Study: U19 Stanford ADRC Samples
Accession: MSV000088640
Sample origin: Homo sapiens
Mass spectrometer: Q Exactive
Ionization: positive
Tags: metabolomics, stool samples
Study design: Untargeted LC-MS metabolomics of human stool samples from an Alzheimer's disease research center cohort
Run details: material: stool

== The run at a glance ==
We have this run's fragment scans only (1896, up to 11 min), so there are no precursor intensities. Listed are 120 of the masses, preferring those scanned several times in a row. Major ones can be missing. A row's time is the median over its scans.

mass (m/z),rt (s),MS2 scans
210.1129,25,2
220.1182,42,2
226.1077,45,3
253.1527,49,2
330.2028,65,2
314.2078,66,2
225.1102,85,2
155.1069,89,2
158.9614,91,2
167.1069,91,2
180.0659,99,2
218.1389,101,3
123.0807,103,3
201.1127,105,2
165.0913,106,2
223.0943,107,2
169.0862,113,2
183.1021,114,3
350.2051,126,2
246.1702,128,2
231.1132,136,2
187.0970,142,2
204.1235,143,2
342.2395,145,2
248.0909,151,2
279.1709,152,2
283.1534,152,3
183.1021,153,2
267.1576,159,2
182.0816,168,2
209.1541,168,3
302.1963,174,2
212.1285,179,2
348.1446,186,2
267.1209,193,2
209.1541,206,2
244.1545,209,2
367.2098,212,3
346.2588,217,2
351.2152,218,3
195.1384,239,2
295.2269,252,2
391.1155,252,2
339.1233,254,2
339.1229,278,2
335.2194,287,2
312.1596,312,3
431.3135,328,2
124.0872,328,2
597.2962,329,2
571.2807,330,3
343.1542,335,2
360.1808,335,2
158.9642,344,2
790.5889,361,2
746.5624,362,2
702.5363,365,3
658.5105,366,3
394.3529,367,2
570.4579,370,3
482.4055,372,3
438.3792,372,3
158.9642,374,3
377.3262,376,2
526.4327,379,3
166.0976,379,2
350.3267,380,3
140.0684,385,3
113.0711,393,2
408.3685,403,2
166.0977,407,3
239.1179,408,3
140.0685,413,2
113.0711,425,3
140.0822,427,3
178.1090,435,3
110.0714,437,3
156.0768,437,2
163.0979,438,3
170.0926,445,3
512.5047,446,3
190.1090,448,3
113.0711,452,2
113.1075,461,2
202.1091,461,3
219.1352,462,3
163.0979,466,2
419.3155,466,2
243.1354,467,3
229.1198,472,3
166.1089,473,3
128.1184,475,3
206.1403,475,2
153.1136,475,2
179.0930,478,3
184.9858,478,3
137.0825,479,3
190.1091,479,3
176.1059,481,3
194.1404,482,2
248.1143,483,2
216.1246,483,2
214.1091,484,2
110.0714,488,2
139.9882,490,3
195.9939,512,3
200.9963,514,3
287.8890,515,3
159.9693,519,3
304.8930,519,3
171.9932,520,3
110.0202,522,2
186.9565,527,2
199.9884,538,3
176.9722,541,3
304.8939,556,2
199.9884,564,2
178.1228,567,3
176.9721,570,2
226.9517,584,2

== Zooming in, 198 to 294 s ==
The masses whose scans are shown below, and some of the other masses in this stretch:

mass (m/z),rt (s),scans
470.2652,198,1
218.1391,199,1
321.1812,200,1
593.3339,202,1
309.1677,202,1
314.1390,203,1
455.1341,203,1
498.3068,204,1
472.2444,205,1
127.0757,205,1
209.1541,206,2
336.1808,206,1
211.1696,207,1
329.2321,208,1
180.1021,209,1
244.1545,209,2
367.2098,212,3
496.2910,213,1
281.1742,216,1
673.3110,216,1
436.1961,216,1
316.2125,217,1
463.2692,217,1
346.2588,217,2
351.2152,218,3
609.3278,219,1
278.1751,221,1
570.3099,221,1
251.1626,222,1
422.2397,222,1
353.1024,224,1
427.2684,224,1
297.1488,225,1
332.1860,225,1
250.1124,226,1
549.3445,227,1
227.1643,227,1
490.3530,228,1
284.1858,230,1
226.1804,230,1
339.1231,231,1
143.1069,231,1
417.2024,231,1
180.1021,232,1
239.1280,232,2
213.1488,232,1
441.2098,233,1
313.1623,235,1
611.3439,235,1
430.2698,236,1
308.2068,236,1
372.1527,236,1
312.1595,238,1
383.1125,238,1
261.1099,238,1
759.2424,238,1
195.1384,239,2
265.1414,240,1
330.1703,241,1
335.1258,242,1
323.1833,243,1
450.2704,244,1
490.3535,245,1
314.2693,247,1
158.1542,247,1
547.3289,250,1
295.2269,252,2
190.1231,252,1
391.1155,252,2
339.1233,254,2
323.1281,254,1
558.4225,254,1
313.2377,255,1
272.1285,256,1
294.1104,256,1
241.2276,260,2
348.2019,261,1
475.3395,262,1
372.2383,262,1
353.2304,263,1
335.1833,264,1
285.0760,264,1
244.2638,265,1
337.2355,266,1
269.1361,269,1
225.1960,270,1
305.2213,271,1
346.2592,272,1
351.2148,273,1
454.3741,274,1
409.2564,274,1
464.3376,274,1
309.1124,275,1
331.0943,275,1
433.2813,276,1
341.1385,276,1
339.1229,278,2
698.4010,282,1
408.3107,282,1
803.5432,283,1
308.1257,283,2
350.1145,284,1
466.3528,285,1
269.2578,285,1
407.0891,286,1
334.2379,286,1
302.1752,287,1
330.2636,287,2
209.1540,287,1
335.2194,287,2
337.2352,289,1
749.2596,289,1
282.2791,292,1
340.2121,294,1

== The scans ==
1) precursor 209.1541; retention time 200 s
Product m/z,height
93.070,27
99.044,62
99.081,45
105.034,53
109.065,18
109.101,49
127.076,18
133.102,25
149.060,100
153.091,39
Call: Losses from the precursor: C4H8 to 153.091. Fragment formulas: 109.101 C8H13+, 105.034 C7H5O+, 99.081 C6H11O+, 99.044 C5H7O2+. C13H21O2+; most likely C13H20O2 as [M+H]+. No structure assigned.

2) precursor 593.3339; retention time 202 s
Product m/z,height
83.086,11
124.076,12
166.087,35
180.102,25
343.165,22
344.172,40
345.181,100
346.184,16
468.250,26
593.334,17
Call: Fragment formulas: 468.250 C26H34N3O5+, 345.181 C19H25N2O4+, 180.102 C10H14NO2+, 166.087 C9H12NO2+. [M+H]+ of C33H44N4O6; best candidate, uncertain: Urobilinogen, CCC1=C(C)C(Cc2[nH]c(Cc3[nH]c(CC4NC(=O)C(C)=C4CC)c(C)c3CCC(=O)O)c(CCC(=O)O)c2C)NC1=O. Class: Tetrapyrroles and derivatives.
Ranked candidates for C33H44N4O6 [M+H]+: Urobilinogen, CCC1=C(C)C(Cc2[nH]c(Cc3[nH]c(CC4NC(=O)C(C)=C4CC)c(C)c3CCC(=O)O)c(CCC(=O)O)c2C)NC1=O, p=52% | not listed, p=48%

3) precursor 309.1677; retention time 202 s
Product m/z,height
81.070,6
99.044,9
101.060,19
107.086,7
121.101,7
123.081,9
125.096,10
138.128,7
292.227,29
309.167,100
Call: Tentative composition C15H26NaO5+. The call may need more than this one scan.

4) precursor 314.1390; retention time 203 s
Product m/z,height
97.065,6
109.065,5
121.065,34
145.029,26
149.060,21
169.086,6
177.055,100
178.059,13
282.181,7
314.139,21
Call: Fragments: 177.055 C10H9O3+, 145.029 C9H5O2+, 121.065 C8H9O+. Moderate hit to feruloyltyramine, COc1cc(C=CC(O)=NCCc2ccc(O)cc2)ccc1O; C18H19NO4 as [M+H]+. The formula is firmer than the structure. Class: Phenols.

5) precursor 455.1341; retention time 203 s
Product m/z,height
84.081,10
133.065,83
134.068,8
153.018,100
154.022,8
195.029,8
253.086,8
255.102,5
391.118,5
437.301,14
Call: Fragments with one fitting formula: 84.081 C5H10N+. Tentative formulas, best first: C16H27N2O11S+ 0.31.

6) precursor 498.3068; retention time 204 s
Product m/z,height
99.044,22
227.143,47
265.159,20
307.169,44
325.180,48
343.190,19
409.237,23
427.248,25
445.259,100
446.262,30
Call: Assigned product ions: 445.259 C26H37O6+, 427.248 C26H35O5+, 227.143 C16H19O+. C26H44NO8+; most likely C26H40O8 as [M+NH4]+. No structure assigned.

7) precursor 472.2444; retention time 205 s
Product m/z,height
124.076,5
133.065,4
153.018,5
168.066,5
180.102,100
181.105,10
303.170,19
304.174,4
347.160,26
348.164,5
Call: C25H34N3O6+; most likely C25H33N3O6 as [M+H]+. No structure assigned. This scan alone may not settle the call.

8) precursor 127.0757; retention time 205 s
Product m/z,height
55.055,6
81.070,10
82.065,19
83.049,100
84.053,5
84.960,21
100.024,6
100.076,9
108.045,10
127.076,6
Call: Tentative composition C7H11O2+.

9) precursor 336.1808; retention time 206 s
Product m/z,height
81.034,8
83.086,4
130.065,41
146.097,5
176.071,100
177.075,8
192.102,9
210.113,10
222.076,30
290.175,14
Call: Fragments: 290.175 C17H24NO3+, 222.076 C11H12NO4+, 210.113 C11H16NO3+, 192.102 C11H14NO2+, 176.071 C10H10NO2+, 130.065 C9H8N+. C18H26NO5+; most likely C18H25NO5 as [M+H]+. No structure assigned. Class: Carboxylic acids and derivatives.
Ranked candidates for C18H25NO5 [M+H]+: CCCCCC(=O)CC(NC(Cc1ccccc1)C(=O)O)C(=O)O (in silico), p=17% | not listed, p=83%

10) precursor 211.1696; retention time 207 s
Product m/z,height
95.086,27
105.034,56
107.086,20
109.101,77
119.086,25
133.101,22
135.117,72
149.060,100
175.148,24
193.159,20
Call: Losses from the precursor: H2O to 193.159, 2 H2O to 175.148. Assigned product ions: 175.148 C13H19+, 135.117 C10H15+, 109.101 C8H13+, 95.086 C7H11+. C13H23O2+; most likely C13H22O2 as [M+H]+. No structure assigned.

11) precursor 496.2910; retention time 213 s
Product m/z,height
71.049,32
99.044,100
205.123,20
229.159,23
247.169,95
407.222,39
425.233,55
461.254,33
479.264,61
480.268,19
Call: Assigned product ions: 479.264 C26H39O8+, 247.169 C16H23O2+, 99.044 C5H7O2+. C26H42NO8+; most likely C26H38O8 as [M+NH4]+. No structure assigned.

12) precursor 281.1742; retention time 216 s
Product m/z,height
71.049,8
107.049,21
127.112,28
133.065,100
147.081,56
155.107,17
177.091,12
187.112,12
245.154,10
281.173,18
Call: Fragment formulas: 147.081 C10H11O+, 133.065 C9H9O+. Composition C16H25O4+; not identified further.

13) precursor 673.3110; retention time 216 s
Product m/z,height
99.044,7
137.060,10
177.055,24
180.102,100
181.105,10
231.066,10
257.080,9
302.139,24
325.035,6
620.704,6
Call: Fragments with one fitting formula: 137.060 C8H9O2+, 99.044 C5H7O2+.

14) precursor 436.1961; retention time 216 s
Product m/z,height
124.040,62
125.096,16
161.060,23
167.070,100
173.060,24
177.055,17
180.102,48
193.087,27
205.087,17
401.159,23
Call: Losses from the precursor: H2O + NH3 to 401.159. Assigned ions: 180.102 C10H14NO2+, 167.070 C9H11O3+. Tentative composition C22H30NO8+.

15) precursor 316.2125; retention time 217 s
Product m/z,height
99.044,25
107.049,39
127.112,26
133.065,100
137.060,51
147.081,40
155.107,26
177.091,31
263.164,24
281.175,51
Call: Losses from the precursor: H2O + NH3 to 281.175. Peaks explained: 281.175 C16H25O4+, 133.065 C9H9O+. C16H30NO5+; most likely C16H26O5 as [M+NH4]+. No structure assigned.

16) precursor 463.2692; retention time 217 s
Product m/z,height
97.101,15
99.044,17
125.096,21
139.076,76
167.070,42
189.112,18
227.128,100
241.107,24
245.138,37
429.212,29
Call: Assigned ions: 227.128 C12H19O4+, 167.070 C9H11O3+, 139.076 C8H11O2+. Composition C26H39O7+; not identified further.

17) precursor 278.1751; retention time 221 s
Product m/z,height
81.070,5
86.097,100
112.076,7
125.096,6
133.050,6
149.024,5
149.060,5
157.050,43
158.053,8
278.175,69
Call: Fragment formulas: 125.096 C8H13O+, 112.076 C6H10NO+, 86.097 C5H12N+. [M+H]+ of C16H23NO3; best candidate, uncertain: O=C(CCCCc1ccc(O)c(O)c1)N1CCCCC1. Class: Piperidines.
Ranked candidates for C16H23NO3 [M+H]+: O=C(CCCCc1ccc(O)c(O)c1)N1CCCCC1, p=52% | not listed, p=48%

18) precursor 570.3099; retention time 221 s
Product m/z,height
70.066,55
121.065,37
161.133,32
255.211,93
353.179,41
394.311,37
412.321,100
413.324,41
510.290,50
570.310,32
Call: Fragments: 510.290 C27H44NO6S+, 412.321 C27H42NO2+, 394.311 C27H40NO+, 353.179 C19H29O4S+, 255.211 C19H27+, 70.066 C4H8N+. C29H48NO8S+; most likely C29H47NO8S as [M+H]+. No structure assigned. Class: Steroids and steroid derivatives.

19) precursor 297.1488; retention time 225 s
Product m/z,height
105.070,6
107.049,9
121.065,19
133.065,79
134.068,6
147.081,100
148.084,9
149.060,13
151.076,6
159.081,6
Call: Fragments: 151.076 C9H11O2+, 149.060 C9H9O2+, 147.081 C10H11O+, 133.065 C9H9O+, 121.065 C8H9O+, 107.049 C7H7O+. Composition C19H21O3+; not identified further.

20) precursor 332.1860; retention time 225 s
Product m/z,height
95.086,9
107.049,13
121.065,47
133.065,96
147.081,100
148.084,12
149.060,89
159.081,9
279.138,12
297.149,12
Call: Peaks explained: 279.138 C19H19O2+, 149.060 C9H9O2+, 147.081 C10H11O+, 133.065 C9H9O+, 121.065 C8H9O+, 107.049 C7H7O+. C19H26NO4+; most likely C19H22O4 as [M+NH4]+. No structure assigned. Class: Diarylheptanoids.

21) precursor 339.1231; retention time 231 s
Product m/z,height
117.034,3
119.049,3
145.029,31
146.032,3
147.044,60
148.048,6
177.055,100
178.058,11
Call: Fragments: 177.055 C10H9O3+, 147.044 C9H7O2+, 145.029 C9H5O2+, 119.049 C8H7O+, 117.034 C8H5O+. Level 3: C20H18O5 | [M+H]+ | Demethoxycurcumin or isomer | COc1cc(C=CC(=O)CC(=O)C=Cc2ccc(O)cc2)ccc1O. (Phenylpropanoids and polyketides / Diarylheptanoids)

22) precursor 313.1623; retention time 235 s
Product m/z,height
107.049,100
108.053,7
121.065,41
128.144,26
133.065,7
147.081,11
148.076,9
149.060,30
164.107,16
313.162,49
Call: C14H26NaO6+; most likely C14H26O6 as [M+Na]+. No structure assigned. Another ion of the same compound would help confirm this.

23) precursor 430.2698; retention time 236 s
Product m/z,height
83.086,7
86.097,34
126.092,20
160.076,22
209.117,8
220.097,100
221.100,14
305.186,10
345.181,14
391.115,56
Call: Peaks explained: 220.097 C12H14NO3+, 86.097 C5H12N+. Tentative composition C24H36N3O4+.

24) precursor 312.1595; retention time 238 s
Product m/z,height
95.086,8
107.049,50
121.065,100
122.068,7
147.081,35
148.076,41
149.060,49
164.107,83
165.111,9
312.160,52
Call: Composition C19H22NO3+; not identified further.

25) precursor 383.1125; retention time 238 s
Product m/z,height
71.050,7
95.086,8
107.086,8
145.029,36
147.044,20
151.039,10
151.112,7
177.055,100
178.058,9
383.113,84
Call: Peaks explained: 177.055 C10H9O3+, 151.039 C8H7O3+, 147.044 C9H7O2+, 145.029 C9H5O2+. C21H19O7+; most likely C21H18O7 as [M+H]+. No structure assigned.
Ranked candidates for C21H18O7 [M+H]+: COc1cc(C=CC(=O)C(=O)C(=O)C=Cc2ccc(O)c(OC)c2)ccc1O, p=10% | COc1ccc2c(COC(=O)C=Cc3ccc(O)c(OC)c3)cc(=O)oc2c1, p=5% | not listed, p=85%

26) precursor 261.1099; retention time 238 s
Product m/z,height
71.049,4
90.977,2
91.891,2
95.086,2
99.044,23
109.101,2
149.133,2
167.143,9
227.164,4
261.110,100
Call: C13H18NaO4+; most likely C13H18O4 as [M+Na]+. No structure assigned. Class: Benzene and substituted derivatives. Another ion of the same compound would help confirm this.

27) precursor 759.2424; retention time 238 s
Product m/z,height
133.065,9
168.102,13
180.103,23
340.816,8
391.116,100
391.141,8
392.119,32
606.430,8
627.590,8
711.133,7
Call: Fragments with one fitting formula: 168.102 C9H14NO2+. Tentative formulas, best first: C27H43N4O21+ 0.18.

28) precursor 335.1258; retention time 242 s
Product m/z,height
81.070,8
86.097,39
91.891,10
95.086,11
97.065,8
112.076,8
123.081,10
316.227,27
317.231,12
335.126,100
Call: Fragments with one fitting formula: 123.081 C8H11O+, 112.076 C6H10NO+, 95.086 C7H11+, 86.097 C5H12N+, 81.070 C6H9+.

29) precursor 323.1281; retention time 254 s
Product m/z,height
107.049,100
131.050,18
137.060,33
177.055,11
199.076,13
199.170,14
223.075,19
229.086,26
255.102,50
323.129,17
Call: Assigned ions: 255.102 C16H15O3+, 137.060 C8H9O2+, 107.049 C7H7O+. C20H19O4+; most likely C20H18O4 as [M+H]+. No structure assigned.
Ranked candidates for C20H18O4 [M+H]+: COc1cc(C=CC(=O)C=CC=Cc2ccc(O)cc2)ccc1O, p=41% | COc1cc(C=CC=CC(=O)C=Cc2ccc(O)cc2)ccc1O, p=5% | not listed, p=54%

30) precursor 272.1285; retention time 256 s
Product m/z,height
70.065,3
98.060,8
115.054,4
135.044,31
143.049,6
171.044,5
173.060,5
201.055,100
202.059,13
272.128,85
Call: Fragment formulas: 201.055 C12H9O3+, 135.044 C8H7O2+, 98.060 C5H8NO+. [M+H]+, C16H17NO3, O=C(C=CC=Cc1ccc2c(c1)OCO2)N1CCCC1, Piperyline [level 2]. Belongs to Organoheterocyclic compounds / Benzodioxoles.

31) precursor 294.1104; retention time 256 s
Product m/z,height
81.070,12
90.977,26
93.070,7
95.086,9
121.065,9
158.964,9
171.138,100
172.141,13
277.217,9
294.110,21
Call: Appears at about the same time as scan 30, and together they fit one molecule, C16H17NO3, as [M+H]+ there and [M+Na]+ here. So this ion is probably C16H17NNaO3+.

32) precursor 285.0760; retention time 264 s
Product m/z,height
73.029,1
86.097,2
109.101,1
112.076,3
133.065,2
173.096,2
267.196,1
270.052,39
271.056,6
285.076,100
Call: C16H13O5+; most likely C16H12O5 as [M+H]+. No structure assigned.
Ranked candidates for C16H12O5 [M+H]+: wogonin, COc1c(O)cc(O)c2c(=O)cc(-c3ccccc3)oc12, p=5% | Genkwanin, COc1cc(O)c2c(=O)cc(-c3ccc(O)cc3)oc2c1, p=3% | Oroxylin A, COc1c(O)cc2oc(-c3ccccc3)cc(=O)c2c1O, p=3% | not listed, p=89%

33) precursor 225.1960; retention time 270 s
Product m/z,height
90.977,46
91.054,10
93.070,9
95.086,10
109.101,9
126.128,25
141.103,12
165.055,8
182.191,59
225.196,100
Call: Losses from the precursor: HNCO to 182.191. Tentative composition C13H25N2O+. The call may need more than this one scan.

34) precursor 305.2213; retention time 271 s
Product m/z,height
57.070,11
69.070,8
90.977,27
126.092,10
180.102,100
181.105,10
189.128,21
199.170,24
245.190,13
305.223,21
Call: Fragments with one fitting formula: 126.092 C7H12NO+, 69.070 C5H9+, 57.070 C4H9+.

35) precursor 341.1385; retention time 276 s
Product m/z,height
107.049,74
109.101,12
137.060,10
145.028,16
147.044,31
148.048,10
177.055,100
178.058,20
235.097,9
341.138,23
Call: Fragments: 177.055 C10H9O3+, 147.044 C9H7O2+, 145.028 C9H5O2+, 137.060 C8H9O2+, 109.101 C8H13+, 107.049 C7H7O+. [M+H]+ of C20H20O5; best candidate, uncertain: COc1cc(C=CC(=O)CC(=O)CCc2ccc(O)cc2)ccc1O. Class: Diarylheptanoids.
Ranked candidates for C20H20O5 [M+H]+: COc1cc(C=CC(=O)CC(=O)CCc2ccc(O)cc2)ccc1O, p=50% | not listed, p=50%

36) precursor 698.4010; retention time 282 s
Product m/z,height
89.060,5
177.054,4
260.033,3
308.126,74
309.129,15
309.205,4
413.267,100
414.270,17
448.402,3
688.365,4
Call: Tentative formulas, best first: C34H62NNaO10P+ 0.77. If right, neutral C34H62NO10P, [M+Na]+.

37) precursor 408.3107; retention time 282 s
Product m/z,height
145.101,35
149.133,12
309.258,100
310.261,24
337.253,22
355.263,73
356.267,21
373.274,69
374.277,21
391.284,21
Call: Neutral losses: H3N (ammonia) to 391.284. Tentative: 12-Ketolithocholic acid (C24H38O4, [M+NH4]+), CC(CCC(=O)O)C1CCC2C3CCC4CC(O)CCC4(C)C3CC(=O)C12C, or a close isomer. Class: Lipids and lipid-like molecules > Steroids and steroid derivatives.

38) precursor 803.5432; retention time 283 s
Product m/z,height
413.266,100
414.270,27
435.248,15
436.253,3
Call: Appears at about the same time as scan 37, and together they fit one molecule, C24H38O4, as [M+NH4]+ there and [2M+Na]+ here. The ion is then C48H76NaO8+.

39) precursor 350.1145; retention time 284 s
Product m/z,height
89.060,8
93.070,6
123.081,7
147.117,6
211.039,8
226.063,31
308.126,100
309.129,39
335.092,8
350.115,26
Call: Fragments with one fitting formula: 147.117 C11H15+, 123.081 C8H11O+, 93.070 C7H9+, 89.060 C4H9O2+.

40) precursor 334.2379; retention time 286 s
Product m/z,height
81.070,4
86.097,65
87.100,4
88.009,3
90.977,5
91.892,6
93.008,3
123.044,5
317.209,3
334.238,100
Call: Tentative composition C20H32NO3+. This scan alone may not settle the call.

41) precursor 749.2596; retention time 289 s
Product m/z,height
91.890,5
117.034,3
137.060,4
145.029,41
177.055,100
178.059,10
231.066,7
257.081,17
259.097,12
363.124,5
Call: Fragment formulas: 259.097 C15H15O4+, 257.081 C15H13O4+, 177.055 C10H9O3+, 145.029 C9H5O2+. Tentative composition C43H41O12+.

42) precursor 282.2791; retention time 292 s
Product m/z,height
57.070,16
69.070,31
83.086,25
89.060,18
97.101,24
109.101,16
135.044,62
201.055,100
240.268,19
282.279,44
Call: Losses from the precursor: C2H2O to 240.268. Assigned product ions: 97.101 C7H13+, 83.086 C6H11+, 69.070 C5H9+. Composition C18H36NO+; not identified further. Much of the strong signal is not assigned to this ion.

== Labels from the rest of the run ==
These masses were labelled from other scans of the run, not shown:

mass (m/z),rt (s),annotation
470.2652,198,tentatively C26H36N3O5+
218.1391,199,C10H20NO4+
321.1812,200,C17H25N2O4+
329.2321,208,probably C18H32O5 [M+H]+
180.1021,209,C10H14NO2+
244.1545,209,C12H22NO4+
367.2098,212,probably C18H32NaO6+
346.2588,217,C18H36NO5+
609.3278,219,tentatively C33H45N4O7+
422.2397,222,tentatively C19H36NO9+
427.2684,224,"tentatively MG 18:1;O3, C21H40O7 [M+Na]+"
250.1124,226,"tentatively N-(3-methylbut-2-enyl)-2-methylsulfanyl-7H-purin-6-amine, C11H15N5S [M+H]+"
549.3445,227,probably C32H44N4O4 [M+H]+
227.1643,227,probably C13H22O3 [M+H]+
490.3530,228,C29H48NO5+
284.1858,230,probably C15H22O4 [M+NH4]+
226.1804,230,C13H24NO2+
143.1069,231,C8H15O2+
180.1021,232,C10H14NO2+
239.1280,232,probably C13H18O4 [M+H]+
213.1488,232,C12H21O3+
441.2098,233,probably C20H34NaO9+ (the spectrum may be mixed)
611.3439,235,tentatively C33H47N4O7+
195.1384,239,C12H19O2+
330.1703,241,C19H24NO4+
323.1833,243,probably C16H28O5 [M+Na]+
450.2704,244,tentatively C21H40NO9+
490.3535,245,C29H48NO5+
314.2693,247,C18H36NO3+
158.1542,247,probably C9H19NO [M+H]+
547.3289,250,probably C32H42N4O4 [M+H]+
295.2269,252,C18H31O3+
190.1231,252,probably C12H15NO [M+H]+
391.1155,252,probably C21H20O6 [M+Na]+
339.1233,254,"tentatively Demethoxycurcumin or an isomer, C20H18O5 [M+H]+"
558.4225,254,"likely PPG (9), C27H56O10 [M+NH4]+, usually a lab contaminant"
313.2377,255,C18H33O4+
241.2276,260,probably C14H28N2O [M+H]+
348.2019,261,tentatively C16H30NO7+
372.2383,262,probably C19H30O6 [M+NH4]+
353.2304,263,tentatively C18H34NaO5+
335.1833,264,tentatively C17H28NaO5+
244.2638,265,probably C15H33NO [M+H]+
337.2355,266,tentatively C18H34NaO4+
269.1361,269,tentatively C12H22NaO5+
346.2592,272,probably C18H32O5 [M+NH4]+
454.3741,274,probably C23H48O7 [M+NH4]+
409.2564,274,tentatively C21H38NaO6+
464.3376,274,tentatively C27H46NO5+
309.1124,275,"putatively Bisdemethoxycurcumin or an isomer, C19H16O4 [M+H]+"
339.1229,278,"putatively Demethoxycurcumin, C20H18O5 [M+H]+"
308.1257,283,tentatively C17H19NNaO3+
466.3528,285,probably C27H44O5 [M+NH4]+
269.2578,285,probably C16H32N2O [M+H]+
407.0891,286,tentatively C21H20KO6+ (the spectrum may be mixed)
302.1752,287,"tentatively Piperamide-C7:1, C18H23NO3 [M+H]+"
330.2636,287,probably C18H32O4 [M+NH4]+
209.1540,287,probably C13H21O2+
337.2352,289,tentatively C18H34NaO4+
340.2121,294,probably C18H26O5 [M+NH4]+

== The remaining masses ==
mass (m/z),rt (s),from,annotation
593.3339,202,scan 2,"tentatively Urobilinogen, C33H44N4O6 [M+H]+"
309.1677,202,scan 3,tentatively C15H26NaO5+
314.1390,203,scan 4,"tentatively feruloyltyramine or an isomer, C18H19NO4 [M+H]+"
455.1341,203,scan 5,unlabelled
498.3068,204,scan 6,probably C26H40O8 [M+NH4]+
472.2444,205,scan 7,probably C25H33N3O6 [M+H]+
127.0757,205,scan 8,tentatively C7H11O2+
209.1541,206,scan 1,probably C13H20O2 [M+H]+
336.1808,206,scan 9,probably C18H25NO5 [M+H]+
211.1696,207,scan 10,probably C13H22O2 [M+H]+
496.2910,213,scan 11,probably C26H38O8 [M+NH4]+
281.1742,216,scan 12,C16H25O4+
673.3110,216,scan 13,unlabelled
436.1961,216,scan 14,tentatively C22H30NO8+
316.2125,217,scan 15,probably C16H26O5 [M+NH4]+
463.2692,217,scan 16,C26H39O7+
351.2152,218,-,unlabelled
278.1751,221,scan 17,"tentatively O=C(CCCCc1ccc(O)c(O)c1)N1CCCCC1, C16H23NO3 [M+H]+"
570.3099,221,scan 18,probably C29H47NO8S [M+H]+
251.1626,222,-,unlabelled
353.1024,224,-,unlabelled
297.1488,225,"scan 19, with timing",probably [M+H-H2O]+ of the molecule that gives 332.1860 (C19H22O4)
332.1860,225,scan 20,probably C19H22O4 [M+NH4]+
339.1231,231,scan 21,"tentatively Demethoxycurcumin or an isomer, C20H18O5 [M+H]+"
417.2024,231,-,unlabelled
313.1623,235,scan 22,probably C14H26O6 [M+Na]+
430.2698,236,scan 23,tentatively C24H36N3O4+
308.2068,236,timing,probably [M+NH4]+ of the molecule that gives 313.1623 (C14H26O6)
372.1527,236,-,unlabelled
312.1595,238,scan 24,C19H22NO3+
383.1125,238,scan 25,probably C21H18O7 [M+H]+
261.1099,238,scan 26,probably C13H18O4 [M+Na]+
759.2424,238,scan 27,unlabelled
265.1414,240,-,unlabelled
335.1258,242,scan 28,unlabelled
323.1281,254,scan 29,probably C20H18O4 [M+H]+
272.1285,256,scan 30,"putatively Piperyline, C16H17NO3 [M+H]+"
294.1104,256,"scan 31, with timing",probably [M+Na]+ of the molecule that gives 272.1285 (putatively Piperyline)
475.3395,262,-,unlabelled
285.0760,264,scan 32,probably C16H12O5 [M+H]+
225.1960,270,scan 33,tentatively C13H25N2O+
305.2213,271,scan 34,unlabelled
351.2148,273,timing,probably [M+Na]+ of the molecule that gives 346.2592 (C18H32O5)
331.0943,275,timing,probably [M+Na]+ of the molecule that gives 309.1124 (putatively Bisdemethoxycurcumin or an isomer)
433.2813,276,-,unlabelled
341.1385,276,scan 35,"tentatively COc1cc(C=CC(=O)CC(=O)CCc2ccc(O)cc2)ccc1O, C20H20O5 [M+H]+"
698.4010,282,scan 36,unlabelled
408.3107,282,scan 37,"tentatively 12-Ketolithocholic acid or an isomer, C24H38O4 [M+NH4]+"
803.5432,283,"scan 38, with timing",probably [2M+Na]+ of the molecule that gives 408.3107 (tentatively 12-Ketolithocholic acid or an isomer)
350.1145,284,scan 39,unlabelled
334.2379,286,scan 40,tentatively C20H32NO3+
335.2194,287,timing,probably [M+Na]+ of the molecule that gives 330.2636 (C18H32O4)
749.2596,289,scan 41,tentatively C43H41O12+
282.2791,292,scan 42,probably C18H36NO+ (the spectrum may be mixed)

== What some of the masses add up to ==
- At 225 s, 2 masses probably come from one molecule, C19H22O4: 332.1860 [M+NH4]+ and 297.1488 [M+H-H2O]+.
- At 235 s, 2 masses probably come from one molecule, C14H26O6: 313.1623 [M+Na]+ and 308.2068 [M+NH4]+.
- At 256 s, 2 masses probably come from one molecule, putatively Piperyline (C16H17NO3): 272.1285 [M+H]+ and 294.1104 [M+Na]+.
- At 272 s, 2 masses probably come from one molecule, C18H32O5: 346.2592 [M+NH4]+ and 351.2148 [M+Na]+.
- At 275 s, 2 masses probably come from one molecule, putatively Bisdemethoxycurcumin or an isomer (C19H16O4): 309.1124 [M+H]+ and 331.0943 [M+Na]+.
- At 282 s, 2 masses probably come from one molecule, tentatively 12-Ketolithocholic acid or an isomer (C24H38O4): 408.3107 [M+NH4]+ and 803.5432 [2M+Na]+.
- At 287 s, 2 masses probably come from one molecule, C18H32O4: 330.2636 [M+NH4]+ and 335.2194 [M+Na]+.